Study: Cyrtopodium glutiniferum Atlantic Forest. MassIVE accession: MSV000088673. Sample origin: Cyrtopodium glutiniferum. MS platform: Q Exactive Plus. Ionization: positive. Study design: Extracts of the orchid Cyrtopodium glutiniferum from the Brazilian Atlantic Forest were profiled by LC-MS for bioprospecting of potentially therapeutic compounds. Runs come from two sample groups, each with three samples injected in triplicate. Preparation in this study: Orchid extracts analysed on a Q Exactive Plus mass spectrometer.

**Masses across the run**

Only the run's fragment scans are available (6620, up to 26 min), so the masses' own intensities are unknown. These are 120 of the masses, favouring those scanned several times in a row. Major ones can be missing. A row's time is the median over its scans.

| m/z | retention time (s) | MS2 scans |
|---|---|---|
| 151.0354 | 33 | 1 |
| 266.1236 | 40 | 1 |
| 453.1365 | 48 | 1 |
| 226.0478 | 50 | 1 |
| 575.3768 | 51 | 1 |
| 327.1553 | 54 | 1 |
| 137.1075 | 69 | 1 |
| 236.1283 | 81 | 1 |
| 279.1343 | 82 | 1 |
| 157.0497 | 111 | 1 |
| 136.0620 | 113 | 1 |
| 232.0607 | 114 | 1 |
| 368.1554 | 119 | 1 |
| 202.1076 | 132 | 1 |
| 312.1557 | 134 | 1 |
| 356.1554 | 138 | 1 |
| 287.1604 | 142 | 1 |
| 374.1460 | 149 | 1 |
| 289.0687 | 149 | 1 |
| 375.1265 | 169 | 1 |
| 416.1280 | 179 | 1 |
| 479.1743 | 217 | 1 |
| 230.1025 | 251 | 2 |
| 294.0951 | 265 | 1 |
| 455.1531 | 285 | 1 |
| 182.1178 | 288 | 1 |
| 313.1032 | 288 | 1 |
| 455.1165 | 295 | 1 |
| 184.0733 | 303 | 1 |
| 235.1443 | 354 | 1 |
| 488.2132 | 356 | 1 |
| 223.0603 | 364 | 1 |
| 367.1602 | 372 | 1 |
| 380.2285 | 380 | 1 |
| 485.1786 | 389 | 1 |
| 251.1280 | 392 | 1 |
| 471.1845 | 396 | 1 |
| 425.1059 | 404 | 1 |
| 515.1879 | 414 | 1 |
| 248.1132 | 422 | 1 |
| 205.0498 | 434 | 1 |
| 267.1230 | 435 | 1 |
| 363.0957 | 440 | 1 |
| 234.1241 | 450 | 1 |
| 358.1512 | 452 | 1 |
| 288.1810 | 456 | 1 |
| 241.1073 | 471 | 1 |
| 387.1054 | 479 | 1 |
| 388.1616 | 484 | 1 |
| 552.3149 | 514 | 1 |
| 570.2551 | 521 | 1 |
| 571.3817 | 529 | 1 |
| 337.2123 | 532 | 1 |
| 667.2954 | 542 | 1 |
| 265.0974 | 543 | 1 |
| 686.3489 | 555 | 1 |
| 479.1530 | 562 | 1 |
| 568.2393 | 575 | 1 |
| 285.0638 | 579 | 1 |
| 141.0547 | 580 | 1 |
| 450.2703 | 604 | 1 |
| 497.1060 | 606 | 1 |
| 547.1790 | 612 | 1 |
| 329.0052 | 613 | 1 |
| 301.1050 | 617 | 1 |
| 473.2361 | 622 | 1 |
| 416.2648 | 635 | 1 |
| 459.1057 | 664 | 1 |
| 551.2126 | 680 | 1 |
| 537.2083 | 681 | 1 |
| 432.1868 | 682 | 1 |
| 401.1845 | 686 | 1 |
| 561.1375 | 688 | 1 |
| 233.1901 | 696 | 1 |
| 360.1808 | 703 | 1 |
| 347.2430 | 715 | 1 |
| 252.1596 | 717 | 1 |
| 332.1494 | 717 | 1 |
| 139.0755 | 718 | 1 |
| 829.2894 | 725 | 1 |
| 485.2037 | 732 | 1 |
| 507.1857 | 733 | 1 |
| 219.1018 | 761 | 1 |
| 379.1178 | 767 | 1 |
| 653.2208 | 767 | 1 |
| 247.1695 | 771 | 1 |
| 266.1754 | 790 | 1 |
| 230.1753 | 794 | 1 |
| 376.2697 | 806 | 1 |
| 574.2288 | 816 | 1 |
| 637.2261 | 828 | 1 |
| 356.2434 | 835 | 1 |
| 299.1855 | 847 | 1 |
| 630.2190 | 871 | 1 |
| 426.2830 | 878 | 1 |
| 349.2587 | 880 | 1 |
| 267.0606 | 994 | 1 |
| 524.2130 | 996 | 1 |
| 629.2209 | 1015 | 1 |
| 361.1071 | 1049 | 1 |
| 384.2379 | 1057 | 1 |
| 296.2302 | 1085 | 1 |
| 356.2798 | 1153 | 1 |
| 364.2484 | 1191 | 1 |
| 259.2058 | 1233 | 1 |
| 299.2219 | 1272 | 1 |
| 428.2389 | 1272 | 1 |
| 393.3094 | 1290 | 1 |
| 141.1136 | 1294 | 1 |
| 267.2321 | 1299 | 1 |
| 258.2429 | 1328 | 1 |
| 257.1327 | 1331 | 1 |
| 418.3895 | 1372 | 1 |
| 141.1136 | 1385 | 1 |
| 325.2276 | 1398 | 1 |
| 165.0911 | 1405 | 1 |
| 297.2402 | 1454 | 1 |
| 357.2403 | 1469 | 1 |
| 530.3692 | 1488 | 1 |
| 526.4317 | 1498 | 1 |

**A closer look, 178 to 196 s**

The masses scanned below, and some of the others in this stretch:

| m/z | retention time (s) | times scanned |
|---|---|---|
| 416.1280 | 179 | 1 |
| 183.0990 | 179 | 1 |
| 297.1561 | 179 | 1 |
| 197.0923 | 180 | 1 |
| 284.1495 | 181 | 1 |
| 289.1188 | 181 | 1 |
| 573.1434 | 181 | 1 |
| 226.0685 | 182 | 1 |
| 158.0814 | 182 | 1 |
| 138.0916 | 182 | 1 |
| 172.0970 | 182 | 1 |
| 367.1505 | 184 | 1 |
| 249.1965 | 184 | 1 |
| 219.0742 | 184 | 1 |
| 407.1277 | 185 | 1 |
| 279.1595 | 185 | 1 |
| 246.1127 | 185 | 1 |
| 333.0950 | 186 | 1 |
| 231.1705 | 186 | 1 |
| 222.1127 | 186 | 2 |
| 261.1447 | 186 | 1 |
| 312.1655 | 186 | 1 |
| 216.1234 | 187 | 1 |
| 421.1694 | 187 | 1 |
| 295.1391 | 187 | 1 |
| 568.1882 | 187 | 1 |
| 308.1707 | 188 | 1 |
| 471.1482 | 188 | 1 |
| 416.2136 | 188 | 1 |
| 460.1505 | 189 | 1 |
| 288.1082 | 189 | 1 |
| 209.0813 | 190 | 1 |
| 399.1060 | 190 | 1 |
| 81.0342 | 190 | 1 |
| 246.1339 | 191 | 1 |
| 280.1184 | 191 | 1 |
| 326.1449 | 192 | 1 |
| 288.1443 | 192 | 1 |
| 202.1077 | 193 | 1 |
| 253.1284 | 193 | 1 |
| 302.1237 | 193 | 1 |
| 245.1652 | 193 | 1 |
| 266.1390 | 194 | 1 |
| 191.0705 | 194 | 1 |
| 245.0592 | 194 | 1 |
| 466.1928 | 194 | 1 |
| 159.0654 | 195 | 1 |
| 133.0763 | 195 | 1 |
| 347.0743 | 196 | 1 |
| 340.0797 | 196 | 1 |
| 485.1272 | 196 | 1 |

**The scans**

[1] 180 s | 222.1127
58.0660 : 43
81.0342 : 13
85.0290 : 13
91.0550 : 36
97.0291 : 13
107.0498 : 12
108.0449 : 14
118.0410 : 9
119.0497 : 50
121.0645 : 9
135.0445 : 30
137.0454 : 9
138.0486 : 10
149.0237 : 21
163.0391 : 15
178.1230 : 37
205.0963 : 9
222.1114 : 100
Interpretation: Losses from the precursor: CO2 to 178.1230, C3H9N to 163.0391. By mass alone: 149.0237 C8H5O3+, 108.0449 C6H6NO+, 107.0498 C7H7O+, 97.0291 C5H5O2+, 91.0550 C7H7+, 85.0290 C4H5O2+, 81.0342 C5H5O+.

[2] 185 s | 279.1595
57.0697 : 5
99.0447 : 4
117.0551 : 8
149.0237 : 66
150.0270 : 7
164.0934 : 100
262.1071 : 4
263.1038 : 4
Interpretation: Likely formula C16H22O4 ([M+H]+, ion C16H23O4+). Some main peaks are unassigned, so the spectrum may be mixed.

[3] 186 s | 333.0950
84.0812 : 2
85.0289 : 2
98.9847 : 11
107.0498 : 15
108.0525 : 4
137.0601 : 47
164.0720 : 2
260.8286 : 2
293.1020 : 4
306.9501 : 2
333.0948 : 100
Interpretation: Likely formula C12H22O8 ([M+K]+, ion C12H22KO8+). Another ion of the same compound would help confirm this. Confidence 0.86.
Peak assignments: m/z 85.0289 C4H5O2+; m/z 98.9847 C2H4KO2+; m/z 107.0498 C7H7O+; m/z 137.0601 C8H9O2+; m/z 333.0948 precursor

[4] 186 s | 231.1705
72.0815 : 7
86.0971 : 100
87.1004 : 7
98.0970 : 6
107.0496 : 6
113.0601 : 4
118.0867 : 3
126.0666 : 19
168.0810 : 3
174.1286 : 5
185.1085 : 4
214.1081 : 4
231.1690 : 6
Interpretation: Tentatively H-Ile-Val-OH, CCC(C)C(N)C(=O)NC(C(=O)O)C(C)C or a related isomer (C11H22N2O3, [M+H]+). Confidence 0.54.
Candidates for C11H22N2O3 [M+H]+, with the chance of each: H-Ile-Val-OH, CCC(C)C(N)C(=O)NC(C(=O)O)C(C)C, p=24%; Leucylvaline, CC(C)CC(N)C(=O)NC(C(=O)O)C(C)C, p=6%; none of these, p=70%
Peak assignments: m/z 72.0815 C4H10N+; m/z 86.0971 C5H12N+; m/z 98.0970 C6H12N+; m/z 107.0496 C7H7O+; m/z 231.1690 precursor

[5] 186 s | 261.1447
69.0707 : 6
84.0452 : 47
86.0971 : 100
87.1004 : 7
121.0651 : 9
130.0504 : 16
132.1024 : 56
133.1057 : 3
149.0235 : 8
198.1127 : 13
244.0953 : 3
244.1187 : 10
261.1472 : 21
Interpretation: Tentatively 2-[[(4S)-4-amino-4-carboxybutanoyl]amino]hexanoic acid, CCCCC(NC(=O)CCC(N)C(=O)O)C(=O)O or a related isomer (C11H20N2O5, [M+H]+). Confidence 0.51.
Peak assignments: m/z 69.0707 C5H9+; m/z 84.0452 C4H6NO+; m/z 86.0971 C5H12N+; m/z 121.0651 C8H9O+; m/z 130.0504 C5H8NO3+; m/z 132.1024 C6H14NO2+; m/z 198.1127 C10H16NO3+ (loss of CH5NO2); m/z 244.1187 C11H18NO5+ (loss of NH3); m/z 261.1472 precursor

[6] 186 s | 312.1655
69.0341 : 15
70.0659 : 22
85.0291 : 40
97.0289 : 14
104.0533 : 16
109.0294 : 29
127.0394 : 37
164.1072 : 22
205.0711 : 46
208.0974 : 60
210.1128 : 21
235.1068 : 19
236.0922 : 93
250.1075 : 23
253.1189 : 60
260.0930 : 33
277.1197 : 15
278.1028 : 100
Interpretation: Ion formula C12H26NO8+; adduct and structure open. Another ion of the same compound would help confirm this. Some main peaks are unassigned, so the spectrum may be mixed.

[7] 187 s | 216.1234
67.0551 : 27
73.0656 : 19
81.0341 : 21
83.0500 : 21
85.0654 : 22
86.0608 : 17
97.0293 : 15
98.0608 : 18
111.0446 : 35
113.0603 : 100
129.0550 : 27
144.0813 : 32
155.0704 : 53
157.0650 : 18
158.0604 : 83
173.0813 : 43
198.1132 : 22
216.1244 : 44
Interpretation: Likely formula C10H17NO4 ([M+H]+, ion C10H18NO4+). Confidence 0.84.
Candidates for C10H17NO4 [M+H]+, with the chance of each: CC(=O)CCCC(=O)NCCCC(=O)O (in silico), p=13%; Fuscoatramide, CC(=CC(=O)NCCCC(=O)O)CCO, p=7%; none of these, p=80%
Peak assignments: m/z 67.0551 C5H7+; m/z 73.0656 C4H9O+; m/z 81.0341 C5H5O+; m/z 83.0500 C5H7O+; m/z 85.0654 C5H9O+; m/z 86.0608 C4H8NO+; m/z 97.0293 C5H5O2+; m/z 98.0608 C5H8NO+; m/z 111.0446 C6H7O2+; m/z 113.0603 C6H9O2+; m/z 129.0550 C6H9O3+ (loss of C4H9NO); m/z 144.0813 C10H10N+; m/z 155.0704 C8H11O3+ (loss of C2H7NO); m/z 173.0813 C8H13O4+ (loss of C2H5N); m/z 198.1132 C10H16NO3+ (loss of H2O); m/z 216.1244 precursor

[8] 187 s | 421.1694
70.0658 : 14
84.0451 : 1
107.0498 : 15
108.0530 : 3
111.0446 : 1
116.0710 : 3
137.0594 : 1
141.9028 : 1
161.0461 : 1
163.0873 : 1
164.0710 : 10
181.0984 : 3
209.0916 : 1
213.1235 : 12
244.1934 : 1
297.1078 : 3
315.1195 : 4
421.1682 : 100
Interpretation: By mass alone: 116.0710 C5H10NO2+, 111.0446 C6H7O2+, 107.0498 C7H7O+, 84.0451 C4H6NO+, 70.0658 C4H8N+.

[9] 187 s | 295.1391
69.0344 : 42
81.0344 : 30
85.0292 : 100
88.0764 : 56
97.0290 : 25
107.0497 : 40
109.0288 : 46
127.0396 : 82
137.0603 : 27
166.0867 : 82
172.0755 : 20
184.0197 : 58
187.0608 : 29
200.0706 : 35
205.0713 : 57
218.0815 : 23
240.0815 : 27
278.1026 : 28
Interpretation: Elutes with scan 3, and together they fit one molecule, C12H22O8, as [M+K]+ there and [M+H]+ here. Without that clue: By mass alone: 88.0764 C4H10NO+, 85.0292 C4H5O2+.

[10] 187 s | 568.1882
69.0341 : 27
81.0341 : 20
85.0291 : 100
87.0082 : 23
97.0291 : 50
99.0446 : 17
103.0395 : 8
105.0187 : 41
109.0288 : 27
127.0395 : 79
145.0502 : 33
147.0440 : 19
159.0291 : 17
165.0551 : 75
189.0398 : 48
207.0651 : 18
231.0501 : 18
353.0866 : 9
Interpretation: Likely formula C22H30O16 ([M+NH4]+, ion C22H34NO16+). Confidence 0.99.
Peak assignments: m/z 69.0341 C4H5O+; m/z 81.0341 C5H5O+; m/z 85.0291 C4H5O2+; m/z 87.0082 C3H3O3+; m/z 97.0291 C5H5O2+; m/z 99.0446 C5H7O2+; m/z 103.0395 C4H7O3+; m/z 105.0187 C3H5O4+; m/z 109.0288 C6H5O2+; m/z 127.0395 C6H7O3+; m/z 145.0502 C6H9O4+; m/z 147.0440 C9H7O2+; m/z 159.0291 C6H7O5+; m/z 165.0551 C9H9O3+; m/z 189.0398 C7H9O6+; m/z 207.0651 C11H11O4+; m/z 231.0501 C9H11O7+

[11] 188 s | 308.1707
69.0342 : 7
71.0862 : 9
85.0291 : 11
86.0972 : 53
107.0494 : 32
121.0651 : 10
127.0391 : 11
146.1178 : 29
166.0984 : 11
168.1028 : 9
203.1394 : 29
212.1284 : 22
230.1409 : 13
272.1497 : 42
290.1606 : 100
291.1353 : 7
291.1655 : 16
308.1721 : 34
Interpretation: Likely formula C13H25NO7 ([M+H]+, ion C13H26NO7+). Confidence 0.93.
Peak assignments: m/z 69.0342 C4H5O+; m/z 71.0862 C5H11+; m/z 85.0291 C4H5O2+; m/z 86.0972 C5H12N+; m/z 107.0494 C7H7O+; m/z 121.0651 C8H9O+; m/z 127.0391 C6H7O3+; m/z 146.1178 C7H16NO2+; m/z 168.1028 C9H14NO2+; m/z 212.1284 C11H18NO3+; m/z 272.1497 C13H22NO5+ (loss of 2 H2O); m/z 290.1606 C13H24NO6+ (loss of H2O); m/z 308.1721 precursor

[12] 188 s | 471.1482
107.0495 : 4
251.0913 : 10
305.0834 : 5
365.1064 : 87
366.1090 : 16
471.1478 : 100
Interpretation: Best ion formula, uncertain: C19H28NaO12+. Confidence 0.64.
Peak assignments: m/z 107.0495 C7H7O+; m/z 365.1064 C12H22NaO11+; m/z 471.1478 precursor

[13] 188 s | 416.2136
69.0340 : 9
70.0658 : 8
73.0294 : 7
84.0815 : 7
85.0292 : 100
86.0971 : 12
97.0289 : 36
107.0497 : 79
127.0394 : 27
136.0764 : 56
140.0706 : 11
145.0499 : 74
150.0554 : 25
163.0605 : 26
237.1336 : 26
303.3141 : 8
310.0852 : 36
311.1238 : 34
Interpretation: By mass alone: 163.0605 C6H11O5+, 145.0499 C6H9O4+, 136.0764 C8H10NO+, 127.0394 C6H7O3+, 107.0497 C7H7O+, 97.0289 C5H5O2+, 86.0971 C5H12N+, 85.0292 C4H5O2+, 84.0815 C5H10N+, 70.0658 C4H8N+, 69.0340 C4H5O+.

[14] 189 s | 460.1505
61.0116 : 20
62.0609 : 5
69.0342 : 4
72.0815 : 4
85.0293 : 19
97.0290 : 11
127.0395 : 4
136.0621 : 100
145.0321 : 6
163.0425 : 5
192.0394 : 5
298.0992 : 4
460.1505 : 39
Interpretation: Likely formula C17H25N5O8S ([M+H]+, ion C17H26N5O8S+). Confidence 0.91. Class: 5'-deoxyribonucleosides.
Candidates for C17H25N5O8S [M+H]+, with the chance of each: CSCC1OC(n2cnc3c(N)ncnc32)C(O)C1OC1OC(CO)C(O)C(O)C1O (in silico), p=5%; CSCC1OC(n2cnc3c(N)ncnc32)C(OC2OC(CO)C(O)C(O)C2O)C1O (in silico), p=5%; none of these, p=90%
Peak assignments: m/z 61.0116 C2H5S+; m/z 62.0609 C2H8NO+; m/z 69.0342 C4H5O+; m/z 72.0815 C4H10N+; m/z 85.0293 C4H5O2+; m/z 97.0290 C5H5O2+; m/z 127.0395 C6H7O3+; m/z 136.0621 C5H6N5+; m/z 145.0321 C6H9O2S+; m/z 163.0425 C6H11O3S+; m/z 460.1505 precursor

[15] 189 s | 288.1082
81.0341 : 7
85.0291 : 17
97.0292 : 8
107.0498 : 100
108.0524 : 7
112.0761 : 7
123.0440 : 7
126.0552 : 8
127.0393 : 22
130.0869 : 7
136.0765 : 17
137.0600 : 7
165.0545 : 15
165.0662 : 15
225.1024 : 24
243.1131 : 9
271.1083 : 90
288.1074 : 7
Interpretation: Ion formula C12H18NO7+; adduct and structure open. Another ion of the same compound would help confirm this. Confidence 0.92.
Peak assignments: m/z 81.0341 C5H5O+; m/z 85.0291 C4H5O2+; m/z 97.0292 C5H5O2+; m/z 107.0498 C7H7O+; m/z 112.0761 C6H10NO+; m/z 123.0440 C7H7O2+; m/z 126.0552 C6H8NO2+; m/z 127.0393 C6H7O3+; m/z 130.0869 C6H12NO2+; m/z 136.0765 C8H10NO+; m/z 137.0600 C8H9O2+; m/z 165.0545 C9H9O3+; m/z 288.1074 precursor

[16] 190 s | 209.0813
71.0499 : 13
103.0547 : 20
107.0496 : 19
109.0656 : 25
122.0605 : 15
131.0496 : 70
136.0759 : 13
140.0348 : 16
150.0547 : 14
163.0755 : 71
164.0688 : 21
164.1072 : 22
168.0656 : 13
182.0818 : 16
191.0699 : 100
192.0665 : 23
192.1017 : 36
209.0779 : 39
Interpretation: Ion formula C11H13O4+; adduct and structure open. Another ion of the same compound would help confirm this.

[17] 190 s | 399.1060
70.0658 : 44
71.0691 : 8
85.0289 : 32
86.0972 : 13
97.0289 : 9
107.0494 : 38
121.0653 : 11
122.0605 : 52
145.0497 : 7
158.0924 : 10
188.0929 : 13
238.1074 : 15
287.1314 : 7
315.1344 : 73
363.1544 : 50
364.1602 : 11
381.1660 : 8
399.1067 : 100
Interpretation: By mass alone: 122.0605 C7H8NO+, 121.0653 C8H9O+, 107.0494 C7H7O+, 97.0289 C5H5O2+, 86.0972 C5H12N+, 85.0289 C4H5O2+, 70.0658 C4H8N+.

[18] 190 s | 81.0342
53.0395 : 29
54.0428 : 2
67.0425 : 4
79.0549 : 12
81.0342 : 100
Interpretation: Best ion formula, uncertain: C5H5O+. Confidence 0.75.
Peak assignments: m/z 53.0395 C4H5+ (loss of CO); m/z 81.0342 precursor

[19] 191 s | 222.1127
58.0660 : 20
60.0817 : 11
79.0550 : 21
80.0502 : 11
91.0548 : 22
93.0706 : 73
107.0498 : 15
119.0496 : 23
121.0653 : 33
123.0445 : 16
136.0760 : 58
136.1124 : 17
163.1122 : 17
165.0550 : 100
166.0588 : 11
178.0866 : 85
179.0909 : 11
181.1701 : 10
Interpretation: Likely formula C12H15NO3 ([M+H]+, ion C12H16NO3+). Confidence 0.84.
Candidates for C12H15NO3 [M+H]+, with the chance of each: 3-(4-hydroxyphenyl)-2-(prop-1-en-2-ylamino)propanoic acid, C=C(C)NC(Cc1ccc(O)cc1)C(=O)O, p=26%; 3-(4-hydroxyphenyl)-2-(prop-1-enylamino)propanoic acid, CC=CNC(Cc1ccc(O)cc1)C(=O)O, p=5%; 2-(cyclopropylamino)-3-(4-hydroxyphenyl)propanoic acid, O=C(O)C(Cc1ccc(O)cc1)NC1CC1, p=4%; none of these, p=65%
Peak assignments: m/z 58.0660 C3H8N+; m/z 60.0817 C3H10N+; m/z 79.0550 C6H7+; m/z 80.0502 C5H6N+; m/z 91.0548 C7H7+; m/z 93.0706 C7H9+; m/z 107.0498 C7H7O+; m/z 119.0496 C8H7O+; m/z 121.0653 C8H9O+; m/z 123.0445 C7H7O2+ (loss of C5H9NO); m/z 136.0760 C8H10NO+ (loss of C4H6O2); m/z 136.1124 C9H14N+ (loss of C3H2O3); m/z 163.1122 C11H15O+ (loss of CHNO2); m/z 165.0550 C9H9O3+ (loss of C3H7N); m/z 178.0866 C10H12NO2+ (loss of C2H4O)

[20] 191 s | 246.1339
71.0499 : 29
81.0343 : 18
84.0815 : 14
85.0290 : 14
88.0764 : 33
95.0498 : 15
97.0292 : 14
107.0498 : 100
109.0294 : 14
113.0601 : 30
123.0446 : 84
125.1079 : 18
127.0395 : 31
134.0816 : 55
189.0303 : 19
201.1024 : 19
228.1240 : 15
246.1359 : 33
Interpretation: Best ion formula, uncertain: C11H20NO5+. Confidence 0.90.
Peak assignments: m/z 71.0499 C4H7O+; m/z 81.0343 C5H5O+; m/z 84.0815 C5H10N+; m/z 85.0290 C4H5O2+; m/z 88.0764 C4H10NO+; m/z 95.0498 C6H7O+; m/z 97.0292 C5H5O2+; m/z 107.0498 C7H7O+; m/z 109.0294 C6H5O2+; m/z 113.0601 C6H9O2+; m/z 123.0446 C7H7O2+; m/z 127.0395 C6H7O3+; m/z 134.0816 C5H12NO3+; m/z 228.1240 C11H18NO4+ (loss of H2O); m/z 246.1359 precursor

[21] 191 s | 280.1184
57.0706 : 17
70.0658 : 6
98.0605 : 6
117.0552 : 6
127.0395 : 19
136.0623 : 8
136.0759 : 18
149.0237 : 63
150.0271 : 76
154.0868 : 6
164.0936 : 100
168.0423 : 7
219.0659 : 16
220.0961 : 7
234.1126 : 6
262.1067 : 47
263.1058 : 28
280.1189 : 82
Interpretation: Best ion formula, uncertain: C14H18NO5+. Another ion of the same compound would help confirm this.

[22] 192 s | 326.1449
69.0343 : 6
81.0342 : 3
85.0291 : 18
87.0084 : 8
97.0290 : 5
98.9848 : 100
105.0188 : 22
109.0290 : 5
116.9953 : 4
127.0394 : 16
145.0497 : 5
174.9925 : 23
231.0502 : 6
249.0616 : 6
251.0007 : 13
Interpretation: Likely formula C12H20O9 ([M+NH4]+, ion C12H24NO9+). Some main peaks are unassigned, so the spectrum may be mixed.

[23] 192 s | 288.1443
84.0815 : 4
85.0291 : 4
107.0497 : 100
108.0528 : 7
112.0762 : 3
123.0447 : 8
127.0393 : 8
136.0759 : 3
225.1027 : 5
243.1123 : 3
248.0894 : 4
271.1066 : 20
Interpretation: Likely formula C13H18O6 ([M+NH4]+, ion C13H22NO6+). Confidence 0.84.
Peak assignments: m/z 107.0497 C7H7O+; m/z 123.0447 C7H7O2+; m/z 127.0393 C6H7O3+

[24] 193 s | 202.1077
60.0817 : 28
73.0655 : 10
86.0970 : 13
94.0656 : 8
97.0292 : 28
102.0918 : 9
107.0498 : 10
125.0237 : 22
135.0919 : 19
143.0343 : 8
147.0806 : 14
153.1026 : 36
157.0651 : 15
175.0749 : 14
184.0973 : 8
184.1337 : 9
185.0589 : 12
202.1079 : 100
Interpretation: Best ion formula, uncertain: C9H16NO4+. Confidence 0.84.
Peak assignments: m/z 60.0817 C3H10N+; m/z 73.0655 C4H9O+; m/z 86.0970 C5H12N+; m/z 94.0656 C6H8N+; m/z 97.0292 C5H5O2+; m/z 102.0918 C5H12NO+; m/z 107.0498 C7H7O+; m/z 125.0237 C6H5O3+; m/z 143.0343 C6H7O4+ (loss of C3H9N); m/z 184.0973 C9H14NO3+ (loss of H2O); m/z 202.1079 precursor

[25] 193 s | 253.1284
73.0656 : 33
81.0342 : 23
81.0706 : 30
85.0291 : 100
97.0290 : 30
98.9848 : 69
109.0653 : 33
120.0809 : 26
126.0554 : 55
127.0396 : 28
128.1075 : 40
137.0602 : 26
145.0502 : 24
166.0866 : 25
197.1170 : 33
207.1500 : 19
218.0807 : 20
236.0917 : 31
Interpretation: Losses from the precursor: C6H12O6 to 73.0656. By mass alone: 128.1075 C7H14NO+, 126.0554 C6H8NO2+, 120.0809 C8H10N+, 81.0342 C5H5O+, 73.0656 C4H9O+.

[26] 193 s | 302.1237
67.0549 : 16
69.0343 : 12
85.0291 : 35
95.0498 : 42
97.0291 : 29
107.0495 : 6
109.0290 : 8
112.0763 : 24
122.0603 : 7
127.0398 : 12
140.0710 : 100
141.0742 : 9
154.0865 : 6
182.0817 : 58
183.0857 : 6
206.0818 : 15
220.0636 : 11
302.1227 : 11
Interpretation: Ion formula C13H20NO7+; adduct and structure open. Confidence 1.00.
Peak assignments: m/z 67.0549 C5H7+; m/z 69.0343 C4H5O+; m/z 85.0291 C4H5O2+; m/z 95.0498 C6H7O+; m/z 97.0291 C5H5O2+; m/z 107.0495 C7H7O+; m/z 109.0290 C6H5O2+; m/z 112.0763 C6H10NO+; m/z 122.0603 C7H8NO+; m/z 127.0398 C6H7O3+; m/z 140.0710 C7H10NO2+; m/z 154.0865 C8H12NO2+; m/z 182.0817 C9H12NO3+; m/z 206.0818 C11H12NO3+; m/z 302.1227 precursor

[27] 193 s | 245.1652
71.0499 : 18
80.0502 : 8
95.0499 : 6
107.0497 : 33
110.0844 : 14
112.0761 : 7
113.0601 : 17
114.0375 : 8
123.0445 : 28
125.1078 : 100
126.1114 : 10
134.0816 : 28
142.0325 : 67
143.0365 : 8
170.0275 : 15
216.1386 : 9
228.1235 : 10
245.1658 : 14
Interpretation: By mass alone: 125.1078 C7H13N2+, 112.0761 C6H10NO+, 107.0497 C7H7O+, 95.0499 C6H7O+, 80.0502 C5H6N+.

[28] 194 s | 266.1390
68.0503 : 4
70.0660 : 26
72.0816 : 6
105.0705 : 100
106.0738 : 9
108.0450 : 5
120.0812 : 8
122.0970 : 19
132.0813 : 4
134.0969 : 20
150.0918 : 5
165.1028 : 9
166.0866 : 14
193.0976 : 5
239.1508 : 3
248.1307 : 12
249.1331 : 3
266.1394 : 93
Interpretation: Ion formula C14H20NO4+; adduct and structure open. Confidence 1.00.
Peak assignments: m/z 70.0660 C4H8N+; m/z 72.0816 C4H10N+; m/z 105.0705 C8H9+; m/z 108.0450 C6H6NO+; m/z 120.0812 C8H10N+; m/z 122.0970 C8H12N+; m/z 132.0813 C9H10N+; m/z 134.0969 C9H12N+; m/z 150.0918 C9H12NO+; m/z 166.0866 C9H12NO2+; m/z 266.1394 precursor

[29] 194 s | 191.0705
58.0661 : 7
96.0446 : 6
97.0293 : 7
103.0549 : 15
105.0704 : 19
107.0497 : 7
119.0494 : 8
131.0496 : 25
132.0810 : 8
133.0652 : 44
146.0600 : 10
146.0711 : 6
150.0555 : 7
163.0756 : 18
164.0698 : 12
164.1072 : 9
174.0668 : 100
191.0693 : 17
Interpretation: Ion formula C11H11O3+; adduct and structure open.

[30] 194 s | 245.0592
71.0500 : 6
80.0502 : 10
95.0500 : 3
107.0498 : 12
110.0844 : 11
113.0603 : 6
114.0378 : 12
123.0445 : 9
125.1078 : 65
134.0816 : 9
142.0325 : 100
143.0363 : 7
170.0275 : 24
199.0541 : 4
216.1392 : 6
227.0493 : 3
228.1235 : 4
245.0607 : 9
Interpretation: Likely formula C9H12N2O4S ([M+H]+, ion C9H13N2O4S+). Confidence 0.87.
Peak assignments: m/z 71.0500 C4H7O+; m/z 80.0502 C5H6N+; m/z 107.0498 C7H7O+; m/z 113.0603 C6H9O2+; m/z 114.0378 C5H8NS+; m/z 123.0445 C7H7O2+; m/z 125.1078 C7H13N2+; m/z 142.0325 C6H8NOS+; m/z 170.0275 C7H8NO2S+ (loss of C2H5NO2); m/z 199.0541 C8H11N2O2S+ (loss of CH2O2); m/z 245.0607 precursor

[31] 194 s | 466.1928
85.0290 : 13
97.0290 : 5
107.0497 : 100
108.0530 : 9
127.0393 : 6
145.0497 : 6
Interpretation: Likely formula C19H28O12 ([M+NH4]+, ion C19H32NO12+). Confidence 0.99.
Peak assignments: m/z 85.0290 C4H5O2+; m/z 97.0290 C5H5O2+; m/z 107.0497 C7H7O+; m/z 127.0393 C6H7O3+; m/z 145.0497 C6H9O4+

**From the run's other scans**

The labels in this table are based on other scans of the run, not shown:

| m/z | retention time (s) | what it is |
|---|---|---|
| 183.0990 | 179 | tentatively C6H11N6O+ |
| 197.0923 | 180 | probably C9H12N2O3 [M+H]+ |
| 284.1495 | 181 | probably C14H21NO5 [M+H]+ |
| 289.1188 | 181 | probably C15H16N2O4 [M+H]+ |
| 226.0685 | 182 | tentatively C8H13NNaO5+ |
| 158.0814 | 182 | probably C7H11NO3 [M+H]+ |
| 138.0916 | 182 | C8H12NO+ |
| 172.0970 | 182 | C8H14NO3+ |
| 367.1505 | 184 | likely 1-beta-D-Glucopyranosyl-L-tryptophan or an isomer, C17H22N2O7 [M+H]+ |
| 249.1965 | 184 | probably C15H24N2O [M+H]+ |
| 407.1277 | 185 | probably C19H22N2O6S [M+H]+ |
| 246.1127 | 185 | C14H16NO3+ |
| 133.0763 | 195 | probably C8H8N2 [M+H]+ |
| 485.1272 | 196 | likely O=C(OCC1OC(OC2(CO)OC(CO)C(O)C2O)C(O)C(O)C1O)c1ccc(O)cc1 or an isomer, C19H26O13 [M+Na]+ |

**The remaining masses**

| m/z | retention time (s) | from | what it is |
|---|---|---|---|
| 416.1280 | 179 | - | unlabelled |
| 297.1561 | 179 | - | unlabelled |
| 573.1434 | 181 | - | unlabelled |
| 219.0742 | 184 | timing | probably [M+Na]+ of the molecule that gives 197.0923 (C9H12N2O3) |
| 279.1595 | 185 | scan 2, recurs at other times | probably C16H22O4 [M+H]+ (the spectrum may be mixed) (perhaps background, or a peak's tail) |
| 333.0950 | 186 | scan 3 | probably C12H22O8 [M+K]+ |
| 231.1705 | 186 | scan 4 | tentatively H-Ile-Val-OH or an isomer, C11H22N2O3 [M+H]+ |
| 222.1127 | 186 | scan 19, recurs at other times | probably C12H15NO3 [M+H]+ (perhaps background, or a peak's tail) |
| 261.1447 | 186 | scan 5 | tentatively 2-[[(4S)-4-amino-4-carboxybutanoyl]amino]hexanoic acid or an isomer, C11H20N2O5 [M+H]+ |
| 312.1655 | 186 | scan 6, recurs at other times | probably C12H26NO8+ (the spectrum may be mixed) (perhaps background, or a peak's tail) |
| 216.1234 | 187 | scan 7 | probably C10H17NO4 [M+H]+ |
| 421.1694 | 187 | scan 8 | unlabelled |
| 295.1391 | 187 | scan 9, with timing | probably [M+H]+ of the molecule that gives 333.0950 (C12H22O8) |
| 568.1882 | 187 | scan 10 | probably C22H30O16 [M+NH4]+ |
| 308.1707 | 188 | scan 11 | probably C13H25NO7 [M+H]+ |
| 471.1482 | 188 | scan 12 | tentatively C19H28NaO12+ |
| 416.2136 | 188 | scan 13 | unlabelled |
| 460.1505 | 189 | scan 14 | probably C17H25N5O8S [M+H]+ |
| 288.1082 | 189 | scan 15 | probably C12H18NO7+ |
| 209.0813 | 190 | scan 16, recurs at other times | probably C11H13O4+ (perhaps background, or a peak's tail) |
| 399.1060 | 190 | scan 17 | unlabelled |
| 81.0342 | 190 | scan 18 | tentatively C5H5O+ |
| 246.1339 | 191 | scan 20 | tentatively C11H20NO5+ |
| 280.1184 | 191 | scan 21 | tentatively C14H18NO5+ |
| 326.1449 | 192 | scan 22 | probably C12H20O9 [M+NH4]+ (the spectrum may be mixed) |
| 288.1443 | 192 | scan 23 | probably C13H18O6 [M+NH4]+ |
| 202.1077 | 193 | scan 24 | tentatively C9H16NO4+ |
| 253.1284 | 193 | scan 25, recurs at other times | unlabelled (perhaps background, or a peak's tail) |
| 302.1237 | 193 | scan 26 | C13H20NO7+ |
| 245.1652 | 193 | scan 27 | unlabelled |
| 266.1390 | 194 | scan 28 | C14H20NO4+ |
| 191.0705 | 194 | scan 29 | probably C11H11O3+ |
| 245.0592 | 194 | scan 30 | probably C9H12N2O4S [M+H]+ |
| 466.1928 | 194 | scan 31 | probably C19H28O12 [M+NH4]+ |
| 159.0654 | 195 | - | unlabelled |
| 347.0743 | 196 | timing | probably [M+K]+ of the molecule that gives 326.1449 (C12H20O9) |
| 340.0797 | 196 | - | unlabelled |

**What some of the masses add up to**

- At 180 s, 2 masses probably come from one molecule, C9H12N2O3: 197.0923 [M+H]+ and 219.0742 [M+Na]+.
- At 186 s, 2 masses probably come from one molecule, C12H22O8: 333.0950 [M+K]+ and 295.1391 [M+H]+.
- At 192 s, 2 masses probably come from one molecule, C12H20O9: 326.1449 [M+NH4]+ and 347.0743 [M+K]+.